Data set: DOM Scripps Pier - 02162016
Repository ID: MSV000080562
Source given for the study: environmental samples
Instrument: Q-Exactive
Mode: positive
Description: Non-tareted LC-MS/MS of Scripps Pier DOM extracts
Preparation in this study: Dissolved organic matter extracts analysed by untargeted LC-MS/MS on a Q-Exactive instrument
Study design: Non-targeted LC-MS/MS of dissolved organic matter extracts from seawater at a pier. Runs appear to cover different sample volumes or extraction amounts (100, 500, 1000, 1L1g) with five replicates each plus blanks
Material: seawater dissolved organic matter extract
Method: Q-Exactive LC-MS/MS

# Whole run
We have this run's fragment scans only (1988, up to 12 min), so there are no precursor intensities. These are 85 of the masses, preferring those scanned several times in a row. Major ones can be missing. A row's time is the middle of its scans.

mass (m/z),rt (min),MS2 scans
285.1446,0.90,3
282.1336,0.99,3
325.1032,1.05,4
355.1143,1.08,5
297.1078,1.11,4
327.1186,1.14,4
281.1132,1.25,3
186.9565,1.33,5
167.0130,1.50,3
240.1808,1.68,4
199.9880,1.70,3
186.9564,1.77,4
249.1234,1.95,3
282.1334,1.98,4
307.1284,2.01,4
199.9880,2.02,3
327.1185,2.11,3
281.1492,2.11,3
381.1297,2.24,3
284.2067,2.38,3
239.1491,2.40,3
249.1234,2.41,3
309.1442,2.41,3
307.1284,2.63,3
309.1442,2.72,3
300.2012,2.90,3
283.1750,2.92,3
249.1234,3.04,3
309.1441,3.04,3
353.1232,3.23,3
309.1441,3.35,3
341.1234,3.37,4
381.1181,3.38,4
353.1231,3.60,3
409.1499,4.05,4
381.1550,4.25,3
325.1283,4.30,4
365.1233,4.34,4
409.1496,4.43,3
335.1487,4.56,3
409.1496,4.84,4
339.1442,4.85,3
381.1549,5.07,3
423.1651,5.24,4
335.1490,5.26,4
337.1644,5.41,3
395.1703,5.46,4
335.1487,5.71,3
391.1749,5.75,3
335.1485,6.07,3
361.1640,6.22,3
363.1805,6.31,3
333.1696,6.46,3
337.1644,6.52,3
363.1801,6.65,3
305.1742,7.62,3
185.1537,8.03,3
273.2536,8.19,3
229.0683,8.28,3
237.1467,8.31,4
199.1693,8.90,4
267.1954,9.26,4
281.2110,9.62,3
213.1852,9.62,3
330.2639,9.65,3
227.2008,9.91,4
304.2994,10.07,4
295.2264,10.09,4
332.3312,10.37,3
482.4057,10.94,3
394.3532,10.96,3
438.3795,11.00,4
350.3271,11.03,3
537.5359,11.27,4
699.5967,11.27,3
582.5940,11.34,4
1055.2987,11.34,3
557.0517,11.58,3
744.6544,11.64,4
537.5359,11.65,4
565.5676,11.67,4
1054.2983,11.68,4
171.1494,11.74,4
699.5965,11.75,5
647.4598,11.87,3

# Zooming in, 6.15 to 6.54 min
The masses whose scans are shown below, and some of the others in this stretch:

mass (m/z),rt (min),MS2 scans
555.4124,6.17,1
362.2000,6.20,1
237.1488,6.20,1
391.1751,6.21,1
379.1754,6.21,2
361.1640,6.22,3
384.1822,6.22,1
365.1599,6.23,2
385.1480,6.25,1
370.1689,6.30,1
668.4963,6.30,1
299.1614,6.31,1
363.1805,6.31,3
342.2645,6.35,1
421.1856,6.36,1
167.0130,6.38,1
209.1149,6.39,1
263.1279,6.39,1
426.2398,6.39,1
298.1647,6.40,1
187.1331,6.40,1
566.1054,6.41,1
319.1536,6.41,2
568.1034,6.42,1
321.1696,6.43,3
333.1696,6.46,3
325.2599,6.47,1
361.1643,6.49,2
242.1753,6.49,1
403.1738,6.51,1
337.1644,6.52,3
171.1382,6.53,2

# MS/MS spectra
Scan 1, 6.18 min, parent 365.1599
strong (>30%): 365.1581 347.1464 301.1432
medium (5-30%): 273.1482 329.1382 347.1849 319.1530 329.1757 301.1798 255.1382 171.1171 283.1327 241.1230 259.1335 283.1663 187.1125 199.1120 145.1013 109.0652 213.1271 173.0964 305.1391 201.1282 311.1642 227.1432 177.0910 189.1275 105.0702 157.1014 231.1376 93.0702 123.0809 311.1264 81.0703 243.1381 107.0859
Likely formula C19H24O7 ([M+H]+, ion C19H25O7+). (p = 0.86).
Peak assignments: m/z 365.1581 C19H25O7+ precursor; m/z 329.1382 C19H21O5+; m/z 305.1391 C17H21O5+; m/z 301.1432 C18H21O4+; m/z 283.1327 C18H19O3+; m/z 273.1482 C17H21O3+; m/z 259.1335 C16H19O3+; m/z 255.1382 C17H19O2+; m/z 243.1381 C16H19O2+; m/z 241.1230 C16H17O2+; m/z 231.1376 C15H19O2+; m/z 227.1432 C16H19O+; m/z 213.1271 C15H17O+; m/z 201.1282 C14H17O+; m/z 199.1120 C14H15O+; m/z 189.1275 C13H17O+; m/z 187.1125 C13H15O+; m/z 177.0910 C11H13O2+; m/z 173.0964 C12H13O+; m/z 171.1171 C13H15+; m/z 157.1014 C12H13+; m/z 145.1013 C11H13+; m/z 123.0809 C8H11O+; m/z 109.0652 C7H9O+; m/z 107.0859 C8H11+; m/z 105.0702 C8H9+; m/z 93.0702 C7H9+; m/z 81.0703 C6H9+

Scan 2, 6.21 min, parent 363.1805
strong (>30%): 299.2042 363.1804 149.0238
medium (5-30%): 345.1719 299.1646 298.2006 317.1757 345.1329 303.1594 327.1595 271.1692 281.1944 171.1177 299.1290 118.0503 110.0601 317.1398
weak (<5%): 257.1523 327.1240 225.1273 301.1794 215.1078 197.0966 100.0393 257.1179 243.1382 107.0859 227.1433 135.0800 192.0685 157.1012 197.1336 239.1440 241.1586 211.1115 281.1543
Likely formula C20H26O6 ([M+H]+, ion C20H27O6+).

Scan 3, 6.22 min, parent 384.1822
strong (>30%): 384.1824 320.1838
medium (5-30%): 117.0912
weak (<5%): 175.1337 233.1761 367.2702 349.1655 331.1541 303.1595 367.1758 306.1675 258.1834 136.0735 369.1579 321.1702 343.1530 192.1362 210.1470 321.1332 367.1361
Likely formula C17H31NO5S ([M+Na]+, ion C17H31NNaO5S+). A better scan would help confirm this. (p = 0.79).
Peak assignments: m/z 384.1824 C17H31NNaO5S+ precursor; m/z 320.1838 C16H27NNaO4+; m/z 306.1675 C15H25NNaO4+; m/z 303.1595 C13H28NaO4S+; m/z 258.1834 C15H25NNaO+; m/z 233.1761 C12H25O4+; m/z 175.1337 C9H19O3+; m/z 136.0735 C6H11NNaO+; m/z 117.0912 C6H13O2+

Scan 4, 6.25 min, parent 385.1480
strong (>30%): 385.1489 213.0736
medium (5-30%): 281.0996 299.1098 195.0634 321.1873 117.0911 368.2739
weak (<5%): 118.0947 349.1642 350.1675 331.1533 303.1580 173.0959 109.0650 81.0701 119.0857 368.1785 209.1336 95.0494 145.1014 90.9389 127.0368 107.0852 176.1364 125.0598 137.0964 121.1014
Tentatively CC(O)CC(=O)OC(C)CC(=O)OC(C)CC(=O)OC(C)CC(=O)O or a related isomer (C16H26O9, [M+Na]+). (p = 0.51).
Structure candidates for C16H26O9 [M+Na]+, most likely first: CC(O)CC(=O)OC(C)CC(=O)OC(C)CC(=O)OC(C)CC(=O)O 0.40; other 0.60
Peak assignments: m/z 385.1489 C16H26NaO9+ precursor; m/z 299.1098 C12H20NaO7+; m/z 281.0996 C12H18NaO6+; m/z 213.0736 C8H14NaO5+; m/z 209.1336 C16H17+; m/z 195.0634 C8H12NaO4+; m/z 173.0959 C12H13O+; m/z 145.1014 C11H13+; m/z 127.0368 C4H8NaO3+; m/z 119.0857 C9H11+; m/z 117.0911 C6H13O2+; m/z 109.0650 C7H9O+; m/z 95.0494 C6H7O+; m/z 81.0701 C6H9+

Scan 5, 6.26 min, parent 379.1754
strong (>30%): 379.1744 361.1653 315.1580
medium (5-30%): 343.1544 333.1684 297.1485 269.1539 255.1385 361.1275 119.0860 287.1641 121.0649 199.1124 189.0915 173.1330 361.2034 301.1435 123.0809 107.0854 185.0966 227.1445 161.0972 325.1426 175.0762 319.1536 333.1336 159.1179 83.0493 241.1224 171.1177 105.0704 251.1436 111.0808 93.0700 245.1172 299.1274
Likely formula C20H26O7 ([M+H]+, ion C20H27O7+). (p = 0.90).
Peak assignments: m/z 379.1744 C20H27O7+ precursor; m/z 361.1653 C20H25O6+; m/z 343.1544 C20H23O5+; m/z 333.1336 C18H21O6+; m/z 319.1536 C18H23O5+; m/z 301.1435 C18H21O4+; m/z 299.1274 C18H19O4+; m/z 297.1485 C19H21O3+; m/z 287.1641 C18H23O3+; m/z 269.1539 C18H21O2+; m/z 255.1385 C17H19O2+; m/z 251.1436 C18H19O+; m/z 245.1172 C15H17O3+; m/z 241.1224 C16H17O2+; m/z 227.1445 C16H19O+; m/z 199.1124 C14H15O+; m/z 189.0915 C12H13O2+; m/z 185.0966 C13H13O+; m/z 175.0762 C11H11O2+; m/z 173.1330 C13H17+; m/z 171.1177 C13H15+; m/z 161.0972 C11H13O+; m/z 159.1179 C12H15+; m/z 123.0809 C8H11O+; m/z 121.0649 C8H9O+; m/z 119.0860 C9H11+; m/z 111.0808 C7H11O+; m/z 107.0854 C8H11+; m/z 105.0704 C8H9+; m/z 93.0700 C7H9+; m/z 83.0493 C5H7O+

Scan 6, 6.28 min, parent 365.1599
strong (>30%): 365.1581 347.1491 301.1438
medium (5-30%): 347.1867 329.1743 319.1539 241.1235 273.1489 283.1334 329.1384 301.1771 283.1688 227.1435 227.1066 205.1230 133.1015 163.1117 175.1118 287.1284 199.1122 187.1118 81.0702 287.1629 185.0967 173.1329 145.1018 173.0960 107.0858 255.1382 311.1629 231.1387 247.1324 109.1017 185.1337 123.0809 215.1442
Likely formula C19H24O7 ([M+H]+, ion C19H25O7+). (p = 0.83).
Peak assignments: m/z 365.1581 C19H25O7+ precursor; m/z 347.1491 C19H23O6+; m/z 329.1384 C19H21O5+; m/z 319.1539 C18H23O5+; m/z 301.1438 C18H21O4+; m/z 287.1284 C17H19O4+; m/z 283.1334 C18H19O3+; m/z 273.1489 C17H21O3+; m/z 255.1382 C17H19O2+; m/z 247.1324 C15H19O3+; m/z 241.1235 C16H17O2+; m/z 231.1387 C15H19O2+; m/z 227.1435 C16H19O+; m/z 227.1066 C15H15O2+; m/z 215.1442 C15H19O+; m/z 205.1230 C13H17O2+; m/z 199.1122 C14H15O+; m/z 187.1118 C13H15O+; m/z 185.1337 C14H17+; m/z 185.0967 C13H13O+; m/z 175.1118 C12H15O+; m/z 173.1329 C13H17+; m/z 173.0960 C12H13O+; m/z 163.1117 C11H15O+; m/z 145.1018 C11H13+; m/z 133.1015 C10H13+; m/z 123.0809 C8H11O+; m/z 109.1017 C8H13+; m/z 107.0858 C8H11+; m/z 81.0702 C6H9+

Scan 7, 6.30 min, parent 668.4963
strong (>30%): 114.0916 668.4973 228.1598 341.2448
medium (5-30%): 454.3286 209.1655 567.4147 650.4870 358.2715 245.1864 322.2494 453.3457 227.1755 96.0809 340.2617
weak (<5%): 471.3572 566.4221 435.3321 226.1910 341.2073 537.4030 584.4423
Likely formula C35H65N5O7 ([M+H]+, ion C35H66N5O7+). (p = 0.74).
Structure candidates for C35H65N5O7 [M+H]+, most likely first: CCCCC(=O)NCCCCCC(=O)NCCCCCC(=O)NCCCCCC(=O)NCCCCCC(=O)NCCCCCC(=O)O (in silico) 0.07; CC(C)CC(=O)NCCCCCC(=O)NCCCCCC(=O)NCCCCCC(=O)NCCCCCC(=O)NCCCCCC(=O)O (in silico) 0.03; other 0.90
Peak assignments: m/z 668.4973 C35H66N5O7+ precursor; m/z 650.4870 C35H64N5O6+; m/z 454.3286 C24H44N3O5+; m/z 358.2715 C18H36N3O4+; m/z 341.2448 C18H33N2O4+; m/z 322.2494 C18H32N3O2+; m/z 245.1864 C12H25N2O3+; m/z 228.1598 C12H22NO3+; m/z 227.1755 C12H23N2O2+; m/z 209.1655 C12H21N2O+; m/z 114.0916 C6H12NO+; m/z 96.0809 C6H10N+

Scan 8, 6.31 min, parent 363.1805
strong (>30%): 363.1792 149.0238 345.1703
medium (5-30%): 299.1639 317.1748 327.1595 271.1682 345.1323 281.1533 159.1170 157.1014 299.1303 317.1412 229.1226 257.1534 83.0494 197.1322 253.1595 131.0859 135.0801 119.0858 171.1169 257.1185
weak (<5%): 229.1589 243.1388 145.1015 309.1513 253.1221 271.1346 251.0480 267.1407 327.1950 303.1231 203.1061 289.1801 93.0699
Likely formula C20H26O6 ([M+H]+, ion C20H27O6+). A better scan would help confirm this. (p = 0.85).
Peak assignments: m/z 363.1792 C20H27O6+ precursor; m/z 345.1703 C20H25O5+; m/z 327.1595 C20H23O4+; m/z 317.1748 C19H25O4+; m/z 303.1231 C17H19O5+; m/z 299.1639 C19H23O3+; m/z 289.1801 C18H25O3+; m/z 281.1533 C19H21O2+; m/z 271.1346 C17H19O3+; m/z 257.1534 C17H21O2+; m/z 257.1185 C16H17O3+; m/z 253.1595 C18H21O+; m/z 253.1221 C17H17O2+; m/z 243.1388 C16H19O2+; m/z 229.1589 C16H21O+; m/z 229.1226 C15H17O2+; m/z 203.1061 C13H15O2+; m/z 197.1322 C15H17+; m/z 171.1169 C13H15+; m/z 159.1170 C12H15+; m/z 157.1014 C12H13+; m/z 149.0238 C8H5O3+; m/z 145.1015 C11H13+; m/z 135.0801 C9H11O+; m/z 131.0859 C10H11+; m/z 119.0858 C9H11+; m/z 93.0699 C7H9+; m/z 83.0494 C5H7O+

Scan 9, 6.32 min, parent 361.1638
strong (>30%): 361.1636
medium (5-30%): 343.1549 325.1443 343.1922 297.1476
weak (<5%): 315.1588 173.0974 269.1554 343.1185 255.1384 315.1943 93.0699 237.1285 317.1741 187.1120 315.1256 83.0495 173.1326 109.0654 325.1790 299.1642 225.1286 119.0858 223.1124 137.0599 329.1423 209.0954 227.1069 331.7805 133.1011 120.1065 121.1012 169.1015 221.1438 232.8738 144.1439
Ion formula probably C20H25O6+. (p = 0.57).
Peak assignments: m/z 361.1636 C20H25O6+ precursor; m/z 343.1549 C20H23O5+; m/z 325.1443 C20H21O4+; m/z 317.1741 C19H25O4+; m/z 315.1588 C19H23O4+; m/z 299.1642 C19H23O3+; m/z 255.1384 C17H19O2+; m/z 237.1285 C17H17O+; m/z 227.1069 C15H15O2+; m/z 225.1286 C16H17O+; m/z 223.1124 C16H15O+; m/z 187.1120 C13H15O+; m/z 173.1326 C13H17+; m/z 173.0974 C12H13O+; m/z 169.1015 C13H13+; m/z 137.0599 C8H9O2+; m/z 133.1011 C10H13+; m/z 121.1012 C9H13+; m/z 119.0858 C9H11+; m/z 109.0654 C7H9O+; m/z 93.0699 C7H9+; m/z 83.0495 C5H7O+

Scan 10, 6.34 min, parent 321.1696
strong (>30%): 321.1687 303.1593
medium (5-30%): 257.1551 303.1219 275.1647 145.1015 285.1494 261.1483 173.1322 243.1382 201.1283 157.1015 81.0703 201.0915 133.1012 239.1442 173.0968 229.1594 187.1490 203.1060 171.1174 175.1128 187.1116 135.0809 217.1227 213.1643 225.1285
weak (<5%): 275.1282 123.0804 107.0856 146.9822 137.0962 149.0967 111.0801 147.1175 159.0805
Likely formula C18H24O5 ([M+H]+, ion C18H25O5+). (p = 0.86).
Peak assignments: m/z 321.1687 C18H25O5+ precursor; m/z 303.1593 C18H23O4+; m/z 285.1494 C18H21O3+; m/z 275.1647 C17H23O3+; m/z 275.1282 C16H19O4+; m/z 261.1483 C16H21O3+; m/z 257.1551 C17H21O2+; m/z 243.1382 C16H19O2+; m/z 239.1442 C17H19O+; m/z 229.1594 C16H21O+; m/z 225.1285 C16H17O+; m/z 217.1227 C14H17O2+; m/z 213.1643 C16H21+; m/z 201.1283 C14H17O+; m/z 201.0915 C13H13O2+; m/z 187.1490 C14H19+; m/z 187.1116 C13H15O+; m/z 175.1128 C12H15O+; m/z 173.1322 C13H17+; m/z 173.0968 C12H13O+; m/z 171.1174 C13H15+; m/z 159.0805 C11H11O+; m/z 157.1015 C12H13+; m/z 149.0967 C10H13O+; m/z 147.1175 C11H15+; m/z 145.1015 C11H13+; m/z 137.0962 C9H13O+; m/z 135.0809 C9H11O+; m/z 133.1012 C10H13+; m/z 123.0804 C8H11O+; m/z 111.0801 C7H11O+; m/z 107.0856 C8H11+; m/z 81.0703 C6H9+

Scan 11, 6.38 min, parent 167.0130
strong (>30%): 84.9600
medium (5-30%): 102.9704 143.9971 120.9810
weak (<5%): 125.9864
Likely inorganic or metal-containing ion. (p = 0.80)

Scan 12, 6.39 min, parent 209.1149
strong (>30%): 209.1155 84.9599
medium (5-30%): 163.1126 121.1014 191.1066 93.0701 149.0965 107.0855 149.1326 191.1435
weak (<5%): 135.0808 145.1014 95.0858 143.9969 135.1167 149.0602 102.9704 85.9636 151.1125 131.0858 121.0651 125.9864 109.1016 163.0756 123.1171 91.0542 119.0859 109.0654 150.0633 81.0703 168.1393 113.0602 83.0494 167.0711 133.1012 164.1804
Ion formula probably C10H18NaO3+.

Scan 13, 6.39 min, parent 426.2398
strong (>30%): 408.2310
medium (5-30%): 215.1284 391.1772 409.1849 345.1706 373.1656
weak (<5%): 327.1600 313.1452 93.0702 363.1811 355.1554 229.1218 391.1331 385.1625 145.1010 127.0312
Candidate ion formulas, none certain: C22H37NO5P+, score 0.86. Top candidate: [M+H]+ of C22H36NO5P. Losses from the precursor: H2O to 408.2310.

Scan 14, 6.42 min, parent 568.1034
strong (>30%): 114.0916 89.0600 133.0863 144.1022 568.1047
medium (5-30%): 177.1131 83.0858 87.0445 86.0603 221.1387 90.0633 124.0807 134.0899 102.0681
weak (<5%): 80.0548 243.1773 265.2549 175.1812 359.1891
Small ions: 144.1022 C7H14NO2+, 133.0863 C6H13O3+, 114.0916 C6H12NO+, 89.0600 C4H9O2+, 87.0445 C4H7O2+, 86.0603 C4H8NO+, 83.0858 C6H11+.

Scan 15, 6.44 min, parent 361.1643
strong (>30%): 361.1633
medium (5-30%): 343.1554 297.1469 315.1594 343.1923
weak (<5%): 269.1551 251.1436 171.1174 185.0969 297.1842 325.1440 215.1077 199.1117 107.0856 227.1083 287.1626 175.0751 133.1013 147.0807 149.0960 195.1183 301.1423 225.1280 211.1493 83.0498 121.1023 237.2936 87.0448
Likely formula C20H24O6 ([M+H]+, ion C20H25O6+). (p = 0.87).
Structure candidates for C20H24O6 [M+H]+, most likely first: Quassinol, CC1=C(O)C2OC3(O)C(=O)CC(C)C4CC5OC(=O)C=C1C5(C)C2C43C 0.19; Sculponeatin C, C=C1C(=O)C23CC1CC(O)C2C1(COC3=O)C2CCC3(C)COC(O2)C31 0.05; other 0.76
Peak assignments: m/z 361.1633 C20H25O6+ precursor; m/z 343.1554 C20H23O5+; m/z 325.1440 C20H21O4+; m/z 315.1594 C19H23O4+; m/z 269.1551 C18H21O2+; m/z 251.1436 C18H19O+; m/z 225.1280 C16H17O+; m/z 215.1077 C14H15O2+; m/z 211.1493 C16H19+; m/z 199.1117 C14H15O+; m/z 185.0969 C13H13O+; m/z 175.0751 C11H11O2+; m/z 171.1174 C13H15+; m/z 149.0960 C10H13O+; m/z 147.0807 C10H11O+; m/z 133.1013 C10H13+; m/z 121.1023 C9H13+; m/z 107.0856 C8H11+; m/z 87.0448 C4H7O2+; m/z 83.0498 C5H7O+

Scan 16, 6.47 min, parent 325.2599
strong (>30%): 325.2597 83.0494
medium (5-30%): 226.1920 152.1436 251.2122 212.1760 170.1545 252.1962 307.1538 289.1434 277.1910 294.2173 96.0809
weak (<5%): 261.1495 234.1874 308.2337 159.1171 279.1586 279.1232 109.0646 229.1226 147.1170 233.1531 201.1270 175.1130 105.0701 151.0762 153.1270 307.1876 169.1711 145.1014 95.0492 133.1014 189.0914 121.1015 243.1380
Ion formula probably C17H33N4O2+. (p = 0.67).
Peak assignments: m/z 325.2597 C17H33N4O2+ precursor; m/z 308.2337 C17H30N3O2+; m/z 294.2173 C16H28N3O2+; m/z 252.1962 C15H26NO2+; m/z 251.2122 C15H27N2O+; m/z 226.1920 C12H24N3O+; m/z 212.1760 C11H22N3O+; m/z 175.1130 C12H15O+; m/z 170.1545 C10H20NO+; m/z 169.1711 C10H21N2+; m/z 159.1171 C12H15+; m/z 153.1270 C10H17O+; m/z 152.1436 C10H18N+; m/z 151.0762 C9H11O2+; m/z 147.1170 C11H15+; m/z 145.1014 C11H13+; m/z 133.1014 C10H13+; m/z 121.1015 C9H13+; m/z 109.0646 C7H9O+; m/z 105.0701 C8H9+; m/z 96.0809 C6H10N+; m/z 95.0492 C6H7O+; m/z 83.0494 C5H7O+

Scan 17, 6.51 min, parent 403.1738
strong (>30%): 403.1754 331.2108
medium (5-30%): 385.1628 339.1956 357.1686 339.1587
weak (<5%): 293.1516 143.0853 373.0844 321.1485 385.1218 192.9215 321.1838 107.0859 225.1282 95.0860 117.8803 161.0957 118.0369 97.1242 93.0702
Losses from the precursor: H2O to 385.1628, CH2O2 to 357.1686, CH2O2 + H2O to 339.1587. Small ions: 143.0853 C11H11+, 107.0859 C8H11+, 95.0860 C7H11+, 93.0702 C7H9+.

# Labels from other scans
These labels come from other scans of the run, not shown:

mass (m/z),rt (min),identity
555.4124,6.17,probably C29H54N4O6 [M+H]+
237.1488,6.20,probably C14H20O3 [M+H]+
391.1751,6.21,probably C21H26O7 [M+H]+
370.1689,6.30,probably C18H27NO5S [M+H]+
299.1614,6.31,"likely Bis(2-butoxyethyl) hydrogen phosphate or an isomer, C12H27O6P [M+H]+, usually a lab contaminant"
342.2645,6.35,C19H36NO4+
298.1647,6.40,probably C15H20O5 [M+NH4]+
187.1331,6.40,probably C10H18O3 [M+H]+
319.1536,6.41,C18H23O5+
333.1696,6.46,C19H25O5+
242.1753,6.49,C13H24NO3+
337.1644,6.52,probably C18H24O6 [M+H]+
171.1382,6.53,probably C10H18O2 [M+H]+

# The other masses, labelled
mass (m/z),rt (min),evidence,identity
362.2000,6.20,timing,probably [M+H]+ of the molecule that gives 384.1822 (C17H31NO5S)
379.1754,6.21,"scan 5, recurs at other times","probably C20H26O7 [M+H]+ (perhaps background, or a peak's tail)"
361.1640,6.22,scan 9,tentatively C20H25O6+
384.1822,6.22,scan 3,probably C17H31NO5S [M+Na]+
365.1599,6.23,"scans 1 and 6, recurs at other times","probably C19H24O7 [M+H]+ (perhaps background, or a peak's tail)"
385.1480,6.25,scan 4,"tentatively CC(O)CC(=O)OC(C)CC(=O)OC(C)CC(=O)OC(C)CC(=O)O or an isomer, C16H26O9 [M+Na]+"
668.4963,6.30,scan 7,probably C35H65N5O7 [M+H]+
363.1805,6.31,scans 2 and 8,probably C20H26O6 [M+H]+
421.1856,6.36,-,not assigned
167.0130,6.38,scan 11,probably an inorganic or metal-containing ion
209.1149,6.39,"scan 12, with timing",probably [M+Na]+ of the molecule that gives 187.1331 (C10H18O3)
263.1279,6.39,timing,probably [M+H-H2O]+ of the molecule that gives 298.1647 (C15H20O5)
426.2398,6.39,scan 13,not assigned
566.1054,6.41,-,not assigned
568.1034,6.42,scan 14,not assigned
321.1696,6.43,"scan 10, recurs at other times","probably C18H24O5 [M+H]+ (perhaps background, or a peak's tail)"
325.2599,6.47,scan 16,tentatively C17H33N4O2+
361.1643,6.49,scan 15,probably C20H24O6 [M+H]+
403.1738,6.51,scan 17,not assigned

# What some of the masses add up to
- At 6.22 min, 2 masses probably come from one molecule, C17H31NO5S: 384.1822 [M+Na]+ and 362.2000 [M+H]+.
- At 6.40 min, 2 masses probably come from one molecule, C15H20O5: 298.1647 [M+NH4]+ and 263.1279 [M+H-H2O]+.
- At 6.40 min, 2 masses probably come from one molecule, C10H18O3: 187.1331 [M+H]+ and 209.1149 [M+Na]+.